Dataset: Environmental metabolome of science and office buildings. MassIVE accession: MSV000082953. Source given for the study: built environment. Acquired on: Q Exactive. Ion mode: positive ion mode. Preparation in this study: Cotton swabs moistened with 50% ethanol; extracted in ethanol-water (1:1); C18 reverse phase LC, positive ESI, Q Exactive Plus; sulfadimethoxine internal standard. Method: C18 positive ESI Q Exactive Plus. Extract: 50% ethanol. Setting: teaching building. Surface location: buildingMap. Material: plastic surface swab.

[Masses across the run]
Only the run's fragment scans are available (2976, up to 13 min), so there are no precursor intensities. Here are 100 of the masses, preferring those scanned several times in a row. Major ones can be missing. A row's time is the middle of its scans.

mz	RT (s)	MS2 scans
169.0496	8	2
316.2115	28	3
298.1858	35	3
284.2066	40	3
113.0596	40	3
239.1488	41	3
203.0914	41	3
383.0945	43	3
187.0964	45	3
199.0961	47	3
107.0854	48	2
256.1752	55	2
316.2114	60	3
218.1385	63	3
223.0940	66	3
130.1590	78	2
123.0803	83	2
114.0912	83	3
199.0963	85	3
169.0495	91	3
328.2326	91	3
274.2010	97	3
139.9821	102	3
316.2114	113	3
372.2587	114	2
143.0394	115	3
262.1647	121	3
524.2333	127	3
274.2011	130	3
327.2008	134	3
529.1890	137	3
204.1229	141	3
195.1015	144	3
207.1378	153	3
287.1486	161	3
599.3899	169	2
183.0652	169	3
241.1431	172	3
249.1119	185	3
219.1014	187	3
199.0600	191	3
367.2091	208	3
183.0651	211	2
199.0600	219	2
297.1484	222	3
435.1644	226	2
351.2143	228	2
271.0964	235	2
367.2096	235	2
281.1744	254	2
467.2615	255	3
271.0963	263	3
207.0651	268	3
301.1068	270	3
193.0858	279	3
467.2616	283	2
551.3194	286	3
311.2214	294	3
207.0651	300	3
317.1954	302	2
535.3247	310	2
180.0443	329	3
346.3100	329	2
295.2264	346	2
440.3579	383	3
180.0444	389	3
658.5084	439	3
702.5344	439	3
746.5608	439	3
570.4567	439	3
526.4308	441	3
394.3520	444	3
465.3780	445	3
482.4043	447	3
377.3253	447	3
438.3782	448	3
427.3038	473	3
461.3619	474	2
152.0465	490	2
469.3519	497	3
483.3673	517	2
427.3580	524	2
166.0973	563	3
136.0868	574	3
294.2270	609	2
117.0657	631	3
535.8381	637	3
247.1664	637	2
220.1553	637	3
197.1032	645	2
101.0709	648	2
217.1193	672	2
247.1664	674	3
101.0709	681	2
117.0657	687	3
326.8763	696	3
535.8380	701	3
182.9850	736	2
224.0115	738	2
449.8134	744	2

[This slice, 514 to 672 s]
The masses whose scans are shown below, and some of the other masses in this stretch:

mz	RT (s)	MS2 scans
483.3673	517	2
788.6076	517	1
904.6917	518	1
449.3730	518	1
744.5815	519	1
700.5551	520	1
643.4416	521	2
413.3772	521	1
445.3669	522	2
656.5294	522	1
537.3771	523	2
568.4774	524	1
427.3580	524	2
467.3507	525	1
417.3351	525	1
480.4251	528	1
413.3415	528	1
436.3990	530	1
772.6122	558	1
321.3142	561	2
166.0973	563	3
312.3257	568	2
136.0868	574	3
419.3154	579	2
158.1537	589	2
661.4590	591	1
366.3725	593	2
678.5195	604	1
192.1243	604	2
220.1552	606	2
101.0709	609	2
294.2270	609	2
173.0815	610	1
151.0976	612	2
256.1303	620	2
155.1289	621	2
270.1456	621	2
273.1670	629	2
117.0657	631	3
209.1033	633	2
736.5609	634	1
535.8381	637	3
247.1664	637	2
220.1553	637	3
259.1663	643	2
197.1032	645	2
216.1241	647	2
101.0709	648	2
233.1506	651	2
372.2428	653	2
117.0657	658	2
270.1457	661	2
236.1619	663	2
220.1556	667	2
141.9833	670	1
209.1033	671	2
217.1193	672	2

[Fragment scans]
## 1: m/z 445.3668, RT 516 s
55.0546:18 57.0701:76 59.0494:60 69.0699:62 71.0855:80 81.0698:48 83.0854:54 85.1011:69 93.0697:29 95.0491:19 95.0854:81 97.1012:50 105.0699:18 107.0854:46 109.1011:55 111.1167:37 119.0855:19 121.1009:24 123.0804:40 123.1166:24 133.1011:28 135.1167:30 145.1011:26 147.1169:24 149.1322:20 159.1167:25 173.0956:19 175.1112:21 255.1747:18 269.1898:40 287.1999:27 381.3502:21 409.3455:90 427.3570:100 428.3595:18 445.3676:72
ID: Level 3: related to the [M+H-H2O]+ ion of cholestan-6-oxo-3,5-diol (LMST01010126), CC(C)CCCC(C)C1CCC2C3CC(=O)C4(O)CC(O)CCC4(C)C3CCC12C, with +C2H4O (+44.0262 Da). That gives C29H49O3+. The link is tentative.
Assigned peaks:
55.0546 C4H7+
57.0701 C4H9+
69.0699 C5H9+
71.0855 C5H11+
81.0698 C6H9+
83.0854 C6H11+
93.0697 C7H9+
95.0854 C7H11+
97.1012 C7H13+
105.0699 C8H9+
107.0854 C8H11+
109.1011 C8H13+
111.1167 C8H15+
119.0855 C9H11+
121.1009 C9H13+
123.1166 C9H15+
133.1011 C10H13+
135.1167 C10H15+
145.1011 C11H13+
147.1169 C11H15+
149.1322 C11H17+
159.1167 C12H15+
175.1112 C12H15O+
409.3455 C29H45O+ (2 H2O lost)
427.3570 C29H47O2+ (H2O lost)
445.3676 C29H49O3+ precursor

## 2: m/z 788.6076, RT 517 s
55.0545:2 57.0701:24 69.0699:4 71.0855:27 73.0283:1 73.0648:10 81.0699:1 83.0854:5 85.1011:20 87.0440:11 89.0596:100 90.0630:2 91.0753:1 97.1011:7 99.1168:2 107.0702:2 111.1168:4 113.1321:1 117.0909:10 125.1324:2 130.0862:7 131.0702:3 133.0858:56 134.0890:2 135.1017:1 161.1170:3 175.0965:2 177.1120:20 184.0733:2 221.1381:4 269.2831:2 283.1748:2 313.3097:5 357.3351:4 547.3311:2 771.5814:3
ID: Ion C40H86NO13+, likely [M+NH4]+ of C40H82O13; structure open. (p = 0.98). Class: Organooxygen compounds.
Assigned peaks:
57.0701 C4H9+
71.0855 C5H11+
73.0648 C4H9O+
83.0854 C6H11+
85.1011 C6H13+
87.0440 C4H7O2+
89.0596 C4H9O2+
97.1011 C7H13+
117.0909 C6H13O2+
133.0858 C6H13O3+
177.1120 C8H17O4+
313.3097 C20H41O2+

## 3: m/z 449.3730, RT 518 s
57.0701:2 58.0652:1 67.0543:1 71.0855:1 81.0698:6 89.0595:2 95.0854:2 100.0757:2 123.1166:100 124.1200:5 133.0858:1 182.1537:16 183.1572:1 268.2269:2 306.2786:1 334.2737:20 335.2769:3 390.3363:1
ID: [M+H]+ of C27H48N2O3; a weak lead is CCCCCCCCCCCCC1CC(=O)N(C2CC(C)(C)N(C(C)=O)C(C)(C)C2)C1=O or something close to it. (p = 0.52).
Assigned peaks:
81.0698 C6H9+
123.1166 C9H15+
182.1537 C11H20NO+
334.2737 C21H36NO2+ (C6H13NO lost)

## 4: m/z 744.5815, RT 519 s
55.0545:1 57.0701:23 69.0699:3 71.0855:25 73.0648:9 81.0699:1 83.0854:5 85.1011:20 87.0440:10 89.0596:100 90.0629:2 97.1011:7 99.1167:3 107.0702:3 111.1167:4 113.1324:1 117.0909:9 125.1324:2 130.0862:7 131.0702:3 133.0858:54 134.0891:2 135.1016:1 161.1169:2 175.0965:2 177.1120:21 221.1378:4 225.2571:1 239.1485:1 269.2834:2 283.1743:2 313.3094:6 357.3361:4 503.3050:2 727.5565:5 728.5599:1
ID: Ion C38H82NO12+, likely [M+NH4]+ of C38H78O12; structure open. (p = 0.99).
Assigned peaks:
57.0701 C4H9+
71.0855 C5H11+
73.0648 C4H9O+
83.0854 C6H11+
85.1011 C6H13+
87.0440 C4H7O2+
89.0596 C4H9O2+
97.1011 C7H13+
117.0909 C6H13O2+
133.0858 C6H13O3+
177.1120 C8H17O4+
313.3094 C20H41O2+
357.3361 C22H45O3+
727.5565 C38H79O12+ (NH3 lost)
Candidates for C38H78O12 [M+NH4]+, with the chance of each:
0.44 CCCCCCCCCCCCCCCCOCCOCCOCCOCCOCCOCCOCCOCCOCCOCCOCCO
0.56 none of these

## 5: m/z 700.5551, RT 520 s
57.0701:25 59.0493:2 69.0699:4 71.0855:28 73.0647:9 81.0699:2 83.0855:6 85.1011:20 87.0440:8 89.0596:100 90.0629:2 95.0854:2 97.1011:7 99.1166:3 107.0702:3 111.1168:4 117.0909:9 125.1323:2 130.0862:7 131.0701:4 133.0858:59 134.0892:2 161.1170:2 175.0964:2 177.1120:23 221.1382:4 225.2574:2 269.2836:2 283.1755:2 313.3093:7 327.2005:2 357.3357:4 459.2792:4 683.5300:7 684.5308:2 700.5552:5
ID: Ion C36H78NO11+, likely [M+NH4]+ of C36H74O11; structure open. (p = 0.97).
Assigned peaks:
57.0701 C4H9+
71.0855 C5H11+
73.0647 C4H9O+
83.0855 C6H11+
85.1011 C6H13+
87.0440 C4H7O2+
89.0596 C4H9O2+
97.1011 C7H13+
111.1168 C8H15+
117.0909 C6H13O2+
133.0858 C6H13O3+
177.1120 C8H17O4+
221.1382 C10H21O5+
313.3093 C20H41O2+
357.3357 C22H45O3+
683.5300 C36H75O11+ (NH3 lost)
700.5552 C36H78NO11+ precursor
Candidates for C36H74O11 [M+NH4]+, with the chance of each:
0.51 CCCCCCCCCCCCCCCCOCCOCCOCCOCCOCCOCCOCCOCCOCCOCCO
0.49 none of these

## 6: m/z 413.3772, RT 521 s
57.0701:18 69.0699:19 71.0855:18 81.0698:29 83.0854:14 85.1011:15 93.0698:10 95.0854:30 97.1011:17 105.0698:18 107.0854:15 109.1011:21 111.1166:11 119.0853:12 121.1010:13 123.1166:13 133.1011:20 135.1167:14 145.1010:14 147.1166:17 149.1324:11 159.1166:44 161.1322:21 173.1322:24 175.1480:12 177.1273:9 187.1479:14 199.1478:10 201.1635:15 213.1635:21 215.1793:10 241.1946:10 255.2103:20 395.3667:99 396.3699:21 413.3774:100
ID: Composition C29H49O+; not identified further. (p = 1.00).
Assigned peaks:
57.0701 C4H9+
69.0699 C5H9+
71.0855 C5H11+
81.0698 C6H9+
83.0854 C6H11+
85.1011 C6H13+
93.0698 C7H9+
95.0854 C7H11+
97.1011 C7H13+
105.0698 C8H9+
107.0854 C8H11+
109.1011 C8H13+
111.1166 C8H15+
119.0853 C9H11+
121.1010 C9H13+
123.1166 C9H15+
133.1011 C10H13+
135.1167 C10H15+
145.1010 C11H13+
147.1166 C11H15+
149.1324 C11H17+
159.1166 C12H15+
161.1322 C12H17+
173.1322 C13H17+
175.1480 C13H19+
177.1273 C12H17O+
187.1479 C14H19+
199.1478 C15H19+
201.1635 C15H21+
213.1635 C16H21+
215.1793 C16H23+ (C13H26O lost)
241.1946 C18H25+ (C11H24O lost)
255.2103 C19H27+ (C10H22O lost)
395.3667 C29H47+ (H2O lost)
413.3774 C29H49O+ precursor

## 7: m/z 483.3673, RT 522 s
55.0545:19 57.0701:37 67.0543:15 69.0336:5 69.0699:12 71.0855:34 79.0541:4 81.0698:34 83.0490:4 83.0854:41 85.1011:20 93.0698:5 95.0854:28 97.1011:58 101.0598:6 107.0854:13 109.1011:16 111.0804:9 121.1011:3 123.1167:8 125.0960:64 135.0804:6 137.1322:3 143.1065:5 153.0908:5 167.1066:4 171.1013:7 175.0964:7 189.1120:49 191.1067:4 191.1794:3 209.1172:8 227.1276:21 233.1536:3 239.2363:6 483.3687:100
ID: Best ion formula, uncertain: C28H51O6+. Another ion of the same compound would help confirm this. (p = 0.72).
Assigned peaks:
55.0545 C4H7+
57.0701 C4H9+
67.0543 C5H7+
69.0336 C4H5O+
69.0699 C5H9+
71.0855 C5H11+
79.0541 C6H7+
81.0698 C6H9+
83.0490 C5H7O+
83.0854 C6H11+
85.1011 C6H13+
93.0698 C7H9+
95.0854 C7H11+
97.1011 C7H13+
101.0598 C5H9O2+
107.0854 C8H11+
109.1011 C8H13+
111.0804 C7H11O+
121.1011 C9H13+
123.1167 C9H15+
135.0804 C9H11O+
137.1322 C10H17+
143.1065 C8H15O2+
153.0908 C9H13O2+
167.1066 C10H15O2+
171.1013 C9H15O3+
175.0964 C8H15O4+
189.1120 C9H17O4+
191.1067 C12H15O2+
191.1794 C14H23+
209.1172 C12H17O3+
227.1276 C12H19O4+
233.1536 C15H21O2+
239.2363 C16H31O+
483.3687 C28H51O6+ precursor

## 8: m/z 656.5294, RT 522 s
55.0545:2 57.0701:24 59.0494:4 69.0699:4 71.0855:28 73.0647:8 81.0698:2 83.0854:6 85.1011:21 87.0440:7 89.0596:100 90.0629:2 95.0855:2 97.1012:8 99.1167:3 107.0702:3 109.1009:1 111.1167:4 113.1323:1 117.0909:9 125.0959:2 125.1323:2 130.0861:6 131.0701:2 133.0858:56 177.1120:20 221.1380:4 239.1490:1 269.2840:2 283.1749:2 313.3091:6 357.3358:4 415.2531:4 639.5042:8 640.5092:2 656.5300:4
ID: Composition C34H74NO10+; not identified further. (p = 1.00).
Assigned peaks:
57.0701 C4H9+
59.0494 C3H7O+
69.0699 C5H9+
71.0855 C5H11+
73.0647 C4H9O+
83.0854 C6H11+
85.1011 C6H13+
87.0440 C4H7O2+
97.1012 C7H13+
117.0909 C6H13O2+
313.3091 C20H41O2+
357.3358 C22H45O3+
415.2531 C18H39O10+
639.5042 C34H71O10+ (NH3 lost)
656.5300 C34H74NO10+ precursor

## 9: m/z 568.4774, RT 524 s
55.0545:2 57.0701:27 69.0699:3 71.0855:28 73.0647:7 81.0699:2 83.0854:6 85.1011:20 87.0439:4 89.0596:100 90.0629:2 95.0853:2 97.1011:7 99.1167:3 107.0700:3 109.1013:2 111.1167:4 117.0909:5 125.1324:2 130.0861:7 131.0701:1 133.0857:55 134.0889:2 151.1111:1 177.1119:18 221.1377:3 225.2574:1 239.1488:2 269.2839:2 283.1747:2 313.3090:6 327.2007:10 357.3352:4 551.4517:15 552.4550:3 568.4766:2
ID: Composition C30H66NO8+; not identified further. (p = 1.00). Class: Organooxygen compounds.
Assigned peaks:
57.0701 C4H9+
71.0855 C5H11+
73.0647 C4H9O+
83.0854 C6H11+
85.1011 C6H13+
97.1011 C7H13+
117.0909 C6H13O2+
327.2007 C14H31O8+
551.4517 C30H63O8+ (NH3 lost)
568.4766 C30H66NO8+ precursor

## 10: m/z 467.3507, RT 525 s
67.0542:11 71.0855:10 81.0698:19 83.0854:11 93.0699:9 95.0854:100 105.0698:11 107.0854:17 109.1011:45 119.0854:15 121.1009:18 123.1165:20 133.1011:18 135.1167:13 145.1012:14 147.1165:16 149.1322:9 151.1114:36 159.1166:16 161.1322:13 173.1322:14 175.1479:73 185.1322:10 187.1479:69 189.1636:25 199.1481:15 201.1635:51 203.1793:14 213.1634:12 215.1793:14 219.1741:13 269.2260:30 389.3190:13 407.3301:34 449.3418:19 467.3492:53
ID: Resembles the [M+H-H2O]+ spectrum of methyl betulonate (C=C(C)C1CCC2(C(=O)OC)CCC3(C)C(CCC4C5(C)CCC(=O)C(C)(C)C5CCC43C)C12, m/z 451.3571); the precursor differs by +O. Ion formula C31H47O3+. Probably an extra oxygen (hydroxylated or oxidized form); the site is not known. Treat the relationship as a lead only.
Assigned peaks:
67.0542 C5H7+
81.0698 C6H9+
83.0854 C6H11+
93.0699 C7H9+
95.0854 C7H11+
105.0698 C8H9+
107.0854 C8H11+
109.1011 C8H13+
119.0854 C9H11+
121.1009 C9H13+
123.1165 C9H15+
133.1011 C10H13+
135.1167 C10H15+
145.1012 C11H13+
147.1165 C11H15+
149.1322 C11H17+
151.1114 C10H15O+
159.1166 C12H15+
161.1322 C12H17+
173.1322 C13H17+
175.1479 C13H19+
185.1322 C14H17+
187.1479 C14H19+
189.1636 C14H21+
199.1481 C15H19+
201.1635 C15H21+
203.1793 C15H23+
213.1634 C16H21+
215.1793 C16H23+
219.1741 C15H23O+
407.3301 C29H43O+ (C2H4O2 lost)
467.3492 C31H47O3+ precursor

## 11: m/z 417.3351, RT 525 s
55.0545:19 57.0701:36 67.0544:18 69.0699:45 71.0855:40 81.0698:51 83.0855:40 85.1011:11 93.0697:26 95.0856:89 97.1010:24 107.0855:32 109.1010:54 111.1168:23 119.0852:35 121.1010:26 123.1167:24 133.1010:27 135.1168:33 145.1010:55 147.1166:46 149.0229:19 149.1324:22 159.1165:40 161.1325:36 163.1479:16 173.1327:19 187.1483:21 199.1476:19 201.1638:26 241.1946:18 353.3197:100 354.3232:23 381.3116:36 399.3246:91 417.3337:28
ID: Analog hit: 7alpha-Hydroxycholesterol | CC(C)CCCC(C)C1CCC2C3C(O)C=C4CC(O)CCC4(C)C3CCC12C | [M+H-H2O]+ | delta +31.9898 | +O2. That gives C27H45O3+. Most simply two more oxygens, position undetermined. The formula is firmer than the structure.
Assigned peaks:
55.0545 C4H7+
57.0701 C4H9+
67.0544 C5H7+
69.0699 C5H9+
71.0855 C5H11+
81.0698 C6H9+
83.0855 C6H11+
93.0697 C7H9+
95.0856 C7H11+
97.1010 C7H13+
107.0855 C8H11+
109.1010 C8H13+
111.1168 C8H15+
119.0852 C9H11+
121.1010 C9H13+
123.1167 C9H15+
133.1010 C10H13+
135.1168 C10H15+
145.1010 C11H13+
147.1166 C11H15+
149.1324 C11H17+
159.1165 C12H15+
161.1325 C12H17+
163.1479 C12H19+
173.1327 C13H17+
187.1483 C14H19+
199.1476 C15H19+
201.1638 C15H21+
241.1946 C18H25+ (C9H20O3 lost)
399.3246 C27H43O2+ (H2O lost)
417.3337 C27H45O3+ precursor

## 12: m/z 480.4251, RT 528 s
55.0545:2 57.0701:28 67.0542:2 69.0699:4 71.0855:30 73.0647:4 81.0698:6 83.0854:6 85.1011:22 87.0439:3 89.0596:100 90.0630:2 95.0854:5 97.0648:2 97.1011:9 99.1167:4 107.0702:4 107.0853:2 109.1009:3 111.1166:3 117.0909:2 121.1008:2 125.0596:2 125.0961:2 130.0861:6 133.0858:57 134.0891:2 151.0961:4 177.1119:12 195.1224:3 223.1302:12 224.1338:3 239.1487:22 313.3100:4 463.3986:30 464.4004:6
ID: Ion C26H58NO6+, likely [M+NH4]+ of C26H54O6; structure open. (p = 0.98).
Assigned peaks:
57.0701 C4H9+
69.0699 C5H9+
71.0855 C5H11+
73.0647 C4H9O+
81.0698 C6H9+
83.0854 C6H11+
85.1011 C6H13+
95.0854 C7H11+
97.1011 C7H13+
151.0961 C6H15O4+
239.1487 C10H23O6+
463.3986 C26H55O6+ (NH3 lost)
Candidates for C26H54O6 [M+NH4]+, with the chance of each:
0.48 2-[2-[2-[2-(2-hexadecoxyethoxy)ethoxy]ethoxy]ethoxy]ethanol, CCCCCCCCCCCCCCCCOCCOCCOCCOCCOCCO
0.52 none of these

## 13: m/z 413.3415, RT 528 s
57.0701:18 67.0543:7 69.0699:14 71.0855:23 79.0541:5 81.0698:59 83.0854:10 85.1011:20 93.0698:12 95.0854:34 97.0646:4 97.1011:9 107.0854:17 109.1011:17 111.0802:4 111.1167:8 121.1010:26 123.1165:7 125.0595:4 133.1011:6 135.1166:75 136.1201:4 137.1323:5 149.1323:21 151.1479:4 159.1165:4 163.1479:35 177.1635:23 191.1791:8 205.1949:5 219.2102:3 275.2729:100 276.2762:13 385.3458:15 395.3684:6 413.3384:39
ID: Composition C28H45O2+; not identified further. (p = 0.96).
Assigned peaks:
57.0701 C4H9+
67.0543 C5H7+
69.0699 C5H9+
71.0855 C5H11+
79.0541 C6H7+
81.0698 C6H9+
83.0854 C6H11+
85.1011 C6H13+
93.0698 C7H9+
95.0854 C7H11+
97.1011 C7H13+
107.0854 C8H11+
109.1011 C8H13+
111.0802 C7H11O+
111.1167 C8H15+
121.1010 C9H13+
123.1165 C9H15+
133.1011 C10H13+
135.1166 C10H15+
137.1323 C10H17+
149.1323 C11H17+
159.1165 C12H15+
163.1479 C12H19+
177.1635 C13H21+
191.1791 C14H23+
205.1949 C15H25+
275.2729 C20H35+ (C8H10O2 lost)
385.3458 C27H45O+ (CO lost)
413.3384 C28H45O2+ precursor

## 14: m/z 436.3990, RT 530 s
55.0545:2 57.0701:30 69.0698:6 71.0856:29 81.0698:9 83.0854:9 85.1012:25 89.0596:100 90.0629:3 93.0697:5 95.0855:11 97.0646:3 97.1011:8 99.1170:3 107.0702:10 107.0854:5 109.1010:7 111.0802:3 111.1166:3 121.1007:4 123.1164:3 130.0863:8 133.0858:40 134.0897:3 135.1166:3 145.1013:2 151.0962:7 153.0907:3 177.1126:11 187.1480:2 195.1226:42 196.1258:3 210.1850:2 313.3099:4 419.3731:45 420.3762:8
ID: Ion C24H54NO5+, likely [M+NH4]+ of C24H50O5; structure open. (p = 0.98).
Assigned peaks:
57.0701 C4H9+
69.0698 C5H9+
71.0856 C5H11+
81.0698 C6H9+
83.0854 C6H11+
85.1012 C6H13+
93.0697 C7H9+
95.0855 C7H11+
97.1011 C7H13+
107.0702 C4H11O3+
107.0854 C8H11+
109.1010 C8H13+
151.0962 C6H15O4+
195.1226 C8H19O5+
419.3731 C24H51O5+ (NH3 lost)
Candidates for C24H50O5 [M+NH4]+, with the chance of each:
0.43 2-[2-[2-(2-hexadecoxyethoxy)ethoxy]ethoxy]ethanol, CCCCCCCCCCCCCCCCOCCOCCOCCOCCO
0.57 none of these

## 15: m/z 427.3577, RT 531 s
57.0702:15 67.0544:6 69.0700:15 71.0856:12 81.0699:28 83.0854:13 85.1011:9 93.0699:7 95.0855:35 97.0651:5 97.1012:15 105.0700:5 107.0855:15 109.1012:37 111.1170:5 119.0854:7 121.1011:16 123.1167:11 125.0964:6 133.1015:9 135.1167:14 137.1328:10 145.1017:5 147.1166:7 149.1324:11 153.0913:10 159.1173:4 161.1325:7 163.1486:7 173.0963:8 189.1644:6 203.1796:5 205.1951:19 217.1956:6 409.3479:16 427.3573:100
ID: Composition C29H47O2+; not identified further. (p = 0.97).
Assigned peaks:
57.0702 C4H9+
67.0544 C5H7+
69.0700 C5H9+
71.0856 C5H11+
81.0699 C6H9+
83.0854 C6H11+
85.1011 C6H13+
93.0699 C7H9+
95.0855 C7H11+
97.0651 C6H9O+
97.1012 C7H13+
105.0700 C8H9+
107.0855 C8H11+
109.1012 C8H13+
111.1170 C8H15+
119.0854 C9H11+
121.1011 C9H13+
123.1167 C9H15+
133.1015 C10H13+
135.1167 C10H15+
137.1328 C10H17+
145.1017 C11H13+
147.1166 C11H15+
149.1324 C11H17+
153.0913 C9H13O2+
159.1173 C12H15+
161.1325 C12H17+
163.1486 C12H19+
173.0963 C12H13O+
189.1644 C14H21+
203.1796 C15H23+
205.1951 C15H25+
217.1956 C16H25+
427.3573 C29H47O2+ precursor

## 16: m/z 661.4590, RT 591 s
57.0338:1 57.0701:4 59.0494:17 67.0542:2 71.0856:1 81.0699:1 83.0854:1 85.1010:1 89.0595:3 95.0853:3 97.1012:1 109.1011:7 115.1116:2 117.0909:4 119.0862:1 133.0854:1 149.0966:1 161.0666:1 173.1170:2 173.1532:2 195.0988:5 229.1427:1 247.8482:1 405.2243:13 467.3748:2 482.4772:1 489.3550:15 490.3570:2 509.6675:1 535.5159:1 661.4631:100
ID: Fragments with one fitting formula: 173.1532 C10H21O2+, 173.1170 C9H17O3+, 133.0854 C6H13O3+, 117.0909 C6H13O2+, 115.1116 C7H15O+, 109.1011 C8H13+, 95.0853 C7H11+, 89.0595 C4H9O2+, 85.1010 C6H13+, 83.0854 C6H11+, 81.0699 C6H9+, 71.0856 C5H11+, 67.0542 C5H7+, 59.0494 C3H7O+, 57.0701 C4H9+, 57.0338 C3H5O+.

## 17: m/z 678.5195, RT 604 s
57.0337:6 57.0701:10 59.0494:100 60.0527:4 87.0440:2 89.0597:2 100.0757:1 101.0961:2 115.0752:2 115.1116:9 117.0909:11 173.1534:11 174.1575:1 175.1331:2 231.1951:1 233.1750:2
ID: Fragments with one fitting formula: 173.1534 C10H21O2+, 117.0909 C6H13O2+, 115.1116 C7H15O+, 59.0494 C3H7O+, 57.0701 C4H9+, 57.0337 C3H5O+.

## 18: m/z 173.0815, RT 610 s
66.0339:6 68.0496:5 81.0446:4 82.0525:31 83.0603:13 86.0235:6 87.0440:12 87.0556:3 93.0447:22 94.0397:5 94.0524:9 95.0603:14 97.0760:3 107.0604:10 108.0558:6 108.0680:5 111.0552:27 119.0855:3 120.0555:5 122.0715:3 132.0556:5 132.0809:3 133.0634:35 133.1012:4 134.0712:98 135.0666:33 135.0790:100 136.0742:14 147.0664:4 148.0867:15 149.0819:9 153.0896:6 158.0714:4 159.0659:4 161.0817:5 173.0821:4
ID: Ion C9H9N4+, likely [M+H]+ of C9H8N4; structure open. This scan alone may not settle the call. (p = 0.70).
Assigned peaks:
66.0339 C4H4N+ (C5H5N3 lost)
68.0496 C4H6N+ (C5H3N3 lost)
93.0447 C5H5N2+ (C4H4N2 lost)
94.0397 C4H4N3+ (C5H5N lost)
95.0603 C5H7N2+ (C4H2N2 lost)
107.0604 C6H7N2+ (C3H2N2 lost)
108.0558 C5H6N3+ (C4H3N lost)
120.0555 C6H6N3+ (C3H3N lost)
132.0556 C7H6N3+ (C2H3N lost)
133.0634 C7H7N3+•
134.0712 C7H8N3+ (C2HN lost)
135.0666 C6H7N4+ (C3H2 lost)
173.0821 C9H9N4+ precursor

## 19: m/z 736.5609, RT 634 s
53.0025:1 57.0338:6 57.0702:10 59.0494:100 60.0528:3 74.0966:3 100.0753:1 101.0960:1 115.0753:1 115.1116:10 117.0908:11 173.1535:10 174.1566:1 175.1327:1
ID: Formula candidates: C43H79NO6P+ 0.15; C41H80NNaO6P+ 0.09. Fragments with one fitting formula: 173.1535 C10H21O2+, 117.0908 C6H13O2+, 115.1116 C7H15O+, 59.0494 C3H7O+, 57.0702 C4H9+, 57.0338 C3H5O+.

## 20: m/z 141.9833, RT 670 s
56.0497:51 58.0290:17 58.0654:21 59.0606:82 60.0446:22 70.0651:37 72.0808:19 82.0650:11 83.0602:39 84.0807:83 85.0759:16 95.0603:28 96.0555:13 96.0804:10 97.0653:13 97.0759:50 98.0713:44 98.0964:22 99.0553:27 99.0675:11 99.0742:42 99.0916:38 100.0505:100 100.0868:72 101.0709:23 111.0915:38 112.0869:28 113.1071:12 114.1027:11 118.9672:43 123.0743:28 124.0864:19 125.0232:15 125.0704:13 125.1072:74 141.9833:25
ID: Not annotated.

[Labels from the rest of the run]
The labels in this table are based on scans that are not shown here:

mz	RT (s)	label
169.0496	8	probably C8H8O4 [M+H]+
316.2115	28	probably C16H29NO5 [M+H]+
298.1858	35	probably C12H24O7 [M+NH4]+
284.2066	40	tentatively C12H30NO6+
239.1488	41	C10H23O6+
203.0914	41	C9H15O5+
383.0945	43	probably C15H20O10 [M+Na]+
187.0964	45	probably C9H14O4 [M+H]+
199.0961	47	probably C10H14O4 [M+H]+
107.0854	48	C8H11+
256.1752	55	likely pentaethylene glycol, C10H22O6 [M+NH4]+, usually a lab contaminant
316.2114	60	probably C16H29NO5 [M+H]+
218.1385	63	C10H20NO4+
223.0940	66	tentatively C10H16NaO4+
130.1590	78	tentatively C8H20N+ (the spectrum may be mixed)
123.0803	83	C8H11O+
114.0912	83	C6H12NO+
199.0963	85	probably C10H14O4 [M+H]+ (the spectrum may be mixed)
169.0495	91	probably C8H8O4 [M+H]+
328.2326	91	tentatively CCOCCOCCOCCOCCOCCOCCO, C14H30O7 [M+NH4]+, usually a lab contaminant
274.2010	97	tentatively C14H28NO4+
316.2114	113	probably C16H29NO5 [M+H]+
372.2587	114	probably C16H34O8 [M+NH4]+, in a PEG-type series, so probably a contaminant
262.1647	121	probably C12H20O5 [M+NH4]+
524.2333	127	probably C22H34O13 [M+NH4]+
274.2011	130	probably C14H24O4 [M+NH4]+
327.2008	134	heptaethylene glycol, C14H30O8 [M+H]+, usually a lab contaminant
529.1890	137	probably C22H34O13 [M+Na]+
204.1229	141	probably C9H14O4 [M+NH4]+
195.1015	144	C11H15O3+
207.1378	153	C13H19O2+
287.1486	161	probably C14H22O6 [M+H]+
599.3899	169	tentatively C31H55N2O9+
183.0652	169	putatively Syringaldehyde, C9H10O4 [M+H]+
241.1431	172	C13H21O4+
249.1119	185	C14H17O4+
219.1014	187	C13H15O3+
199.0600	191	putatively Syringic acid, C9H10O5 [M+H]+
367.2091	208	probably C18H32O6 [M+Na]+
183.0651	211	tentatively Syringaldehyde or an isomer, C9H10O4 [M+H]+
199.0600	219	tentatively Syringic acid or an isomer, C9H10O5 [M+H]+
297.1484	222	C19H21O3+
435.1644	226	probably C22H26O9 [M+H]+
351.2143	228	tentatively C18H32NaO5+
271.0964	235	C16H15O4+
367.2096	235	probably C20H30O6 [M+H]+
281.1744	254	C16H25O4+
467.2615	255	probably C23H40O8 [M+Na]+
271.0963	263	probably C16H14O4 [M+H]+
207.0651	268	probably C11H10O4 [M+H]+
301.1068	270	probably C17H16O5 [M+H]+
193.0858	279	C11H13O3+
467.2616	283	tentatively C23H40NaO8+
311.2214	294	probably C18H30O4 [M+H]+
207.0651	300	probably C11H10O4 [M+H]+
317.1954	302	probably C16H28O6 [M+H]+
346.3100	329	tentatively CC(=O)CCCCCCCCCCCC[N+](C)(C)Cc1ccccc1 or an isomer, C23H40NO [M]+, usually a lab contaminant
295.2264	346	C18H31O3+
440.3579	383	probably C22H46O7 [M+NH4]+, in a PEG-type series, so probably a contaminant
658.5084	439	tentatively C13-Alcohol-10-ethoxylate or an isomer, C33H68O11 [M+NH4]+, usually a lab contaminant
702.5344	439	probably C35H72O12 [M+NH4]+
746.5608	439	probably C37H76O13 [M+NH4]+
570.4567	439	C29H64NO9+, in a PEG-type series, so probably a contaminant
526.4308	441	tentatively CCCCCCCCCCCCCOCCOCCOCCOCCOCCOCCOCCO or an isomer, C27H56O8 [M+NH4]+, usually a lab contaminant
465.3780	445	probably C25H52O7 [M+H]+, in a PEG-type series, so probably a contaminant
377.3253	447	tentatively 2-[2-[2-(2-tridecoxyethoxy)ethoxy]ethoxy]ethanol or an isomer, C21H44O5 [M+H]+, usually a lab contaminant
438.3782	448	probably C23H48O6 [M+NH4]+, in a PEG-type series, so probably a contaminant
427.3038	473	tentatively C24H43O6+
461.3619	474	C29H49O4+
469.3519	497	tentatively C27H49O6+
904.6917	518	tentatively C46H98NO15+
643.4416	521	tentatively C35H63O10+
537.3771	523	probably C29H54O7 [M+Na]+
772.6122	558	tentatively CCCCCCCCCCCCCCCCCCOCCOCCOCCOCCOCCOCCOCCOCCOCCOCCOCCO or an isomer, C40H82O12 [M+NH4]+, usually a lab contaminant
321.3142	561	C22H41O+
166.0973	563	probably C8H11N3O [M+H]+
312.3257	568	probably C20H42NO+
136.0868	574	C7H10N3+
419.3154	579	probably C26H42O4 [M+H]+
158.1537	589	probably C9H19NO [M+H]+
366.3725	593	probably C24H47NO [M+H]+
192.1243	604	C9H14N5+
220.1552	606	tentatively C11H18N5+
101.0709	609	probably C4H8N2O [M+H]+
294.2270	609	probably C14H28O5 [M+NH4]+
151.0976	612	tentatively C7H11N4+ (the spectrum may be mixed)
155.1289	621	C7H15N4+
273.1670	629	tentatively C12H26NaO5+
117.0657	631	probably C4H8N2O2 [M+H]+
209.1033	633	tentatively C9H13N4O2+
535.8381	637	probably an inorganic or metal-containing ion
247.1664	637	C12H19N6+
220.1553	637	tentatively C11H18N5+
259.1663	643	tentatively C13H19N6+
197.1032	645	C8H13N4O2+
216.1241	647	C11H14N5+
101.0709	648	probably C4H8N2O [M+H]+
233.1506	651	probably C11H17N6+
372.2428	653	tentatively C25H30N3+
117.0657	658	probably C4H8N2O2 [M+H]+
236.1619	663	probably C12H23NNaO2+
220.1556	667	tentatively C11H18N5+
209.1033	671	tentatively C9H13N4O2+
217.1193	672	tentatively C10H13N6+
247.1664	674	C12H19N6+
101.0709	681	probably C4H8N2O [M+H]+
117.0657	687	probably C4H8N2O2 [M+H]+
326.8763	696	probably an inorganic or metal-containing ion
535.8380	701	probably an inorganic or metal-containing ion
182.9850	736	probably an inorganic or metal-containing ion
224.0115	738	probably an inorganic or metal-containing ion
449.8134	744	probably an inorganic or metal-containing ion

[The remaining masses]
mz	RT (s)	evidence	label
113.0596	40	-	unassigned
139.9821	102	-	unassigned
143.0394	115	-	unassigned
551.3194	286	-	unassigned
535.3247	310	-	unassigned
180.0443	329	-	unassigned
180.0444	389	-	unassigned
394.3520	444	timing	probably [M+NH4]+ of the molecule that gives 377.3253 (C21H44O5), usually a lab contaminant
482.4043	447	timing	probably [M+NH4]+ of the molecule that gives 465.3780 (C25H52O7), in a PEG-type series, so probably a contaminant
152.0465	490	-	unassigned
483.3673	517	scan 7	tentatively C28H51O6+
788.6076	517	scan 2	probably C40H82O13 [M+NH4]+, in a PEG-type series, so probably a contaminant
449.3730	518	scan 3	tentatively CCCCCCCCCCCCC1CC(=O)N(C2CC(C)(C)N(C(C)=O)C(C)(C)C2)C1=O or an isomer, C27H48N2O3 [M+H]+, usually a lab contaminant
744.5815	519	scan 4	probably C38H78O12 [M+NH4]+, in a PEG-type series, so probably a contaminant
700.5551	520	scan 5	probably C36H74O11 [M+NH4]+, in a PEG-type series, so probably a contaminant
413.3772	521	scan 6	C29H49O+
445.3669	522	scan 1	C29H49O3+
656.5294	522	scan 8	C34H74NO10+, in a PEG-type series, so probably a contaminant
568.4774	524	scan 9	C30H66NO8+, in a PEG-type series, so probably a contaminant
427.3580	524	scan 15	C29H47O2+
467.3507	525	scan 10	C31H47O3+
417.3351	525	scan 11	C27H45O3+
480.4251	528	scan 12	probably C26H54O6 [M+NH4]+, in a PEG-type series, so probably a contaminant
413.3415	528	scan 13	C28H45O2+
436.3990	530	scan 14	probably C24H50O5 [M+NH4]+, in a PEG-type series, so probably a contaminant
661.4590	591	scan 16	unassigned
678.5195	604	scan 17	unassigned
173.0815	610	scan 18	probably C9H8N4 [M+H]+
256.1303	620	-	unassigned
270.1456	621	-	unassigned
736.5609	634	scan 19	unassigned
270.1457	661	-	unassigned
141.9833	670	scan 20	unassigned

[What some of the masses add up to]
- At 445 s, 2 masses probably come from one molecule, C25H52O7, in a PEG-type series, so probably a contaminant: 465.3780 [M+H]+ and 482.4043 [M+NH4]+.
- At 447 s, 2 masses probably come from one molecule, tentatively 2-[2-[2-(2-tridecoxyethoxy)ethoxy]ethoxy]ethanol or an isomer (C21H44O5), usually a lab contaminant: 377.3253 [M+H]+ and 394.3520 [M+NH4]+.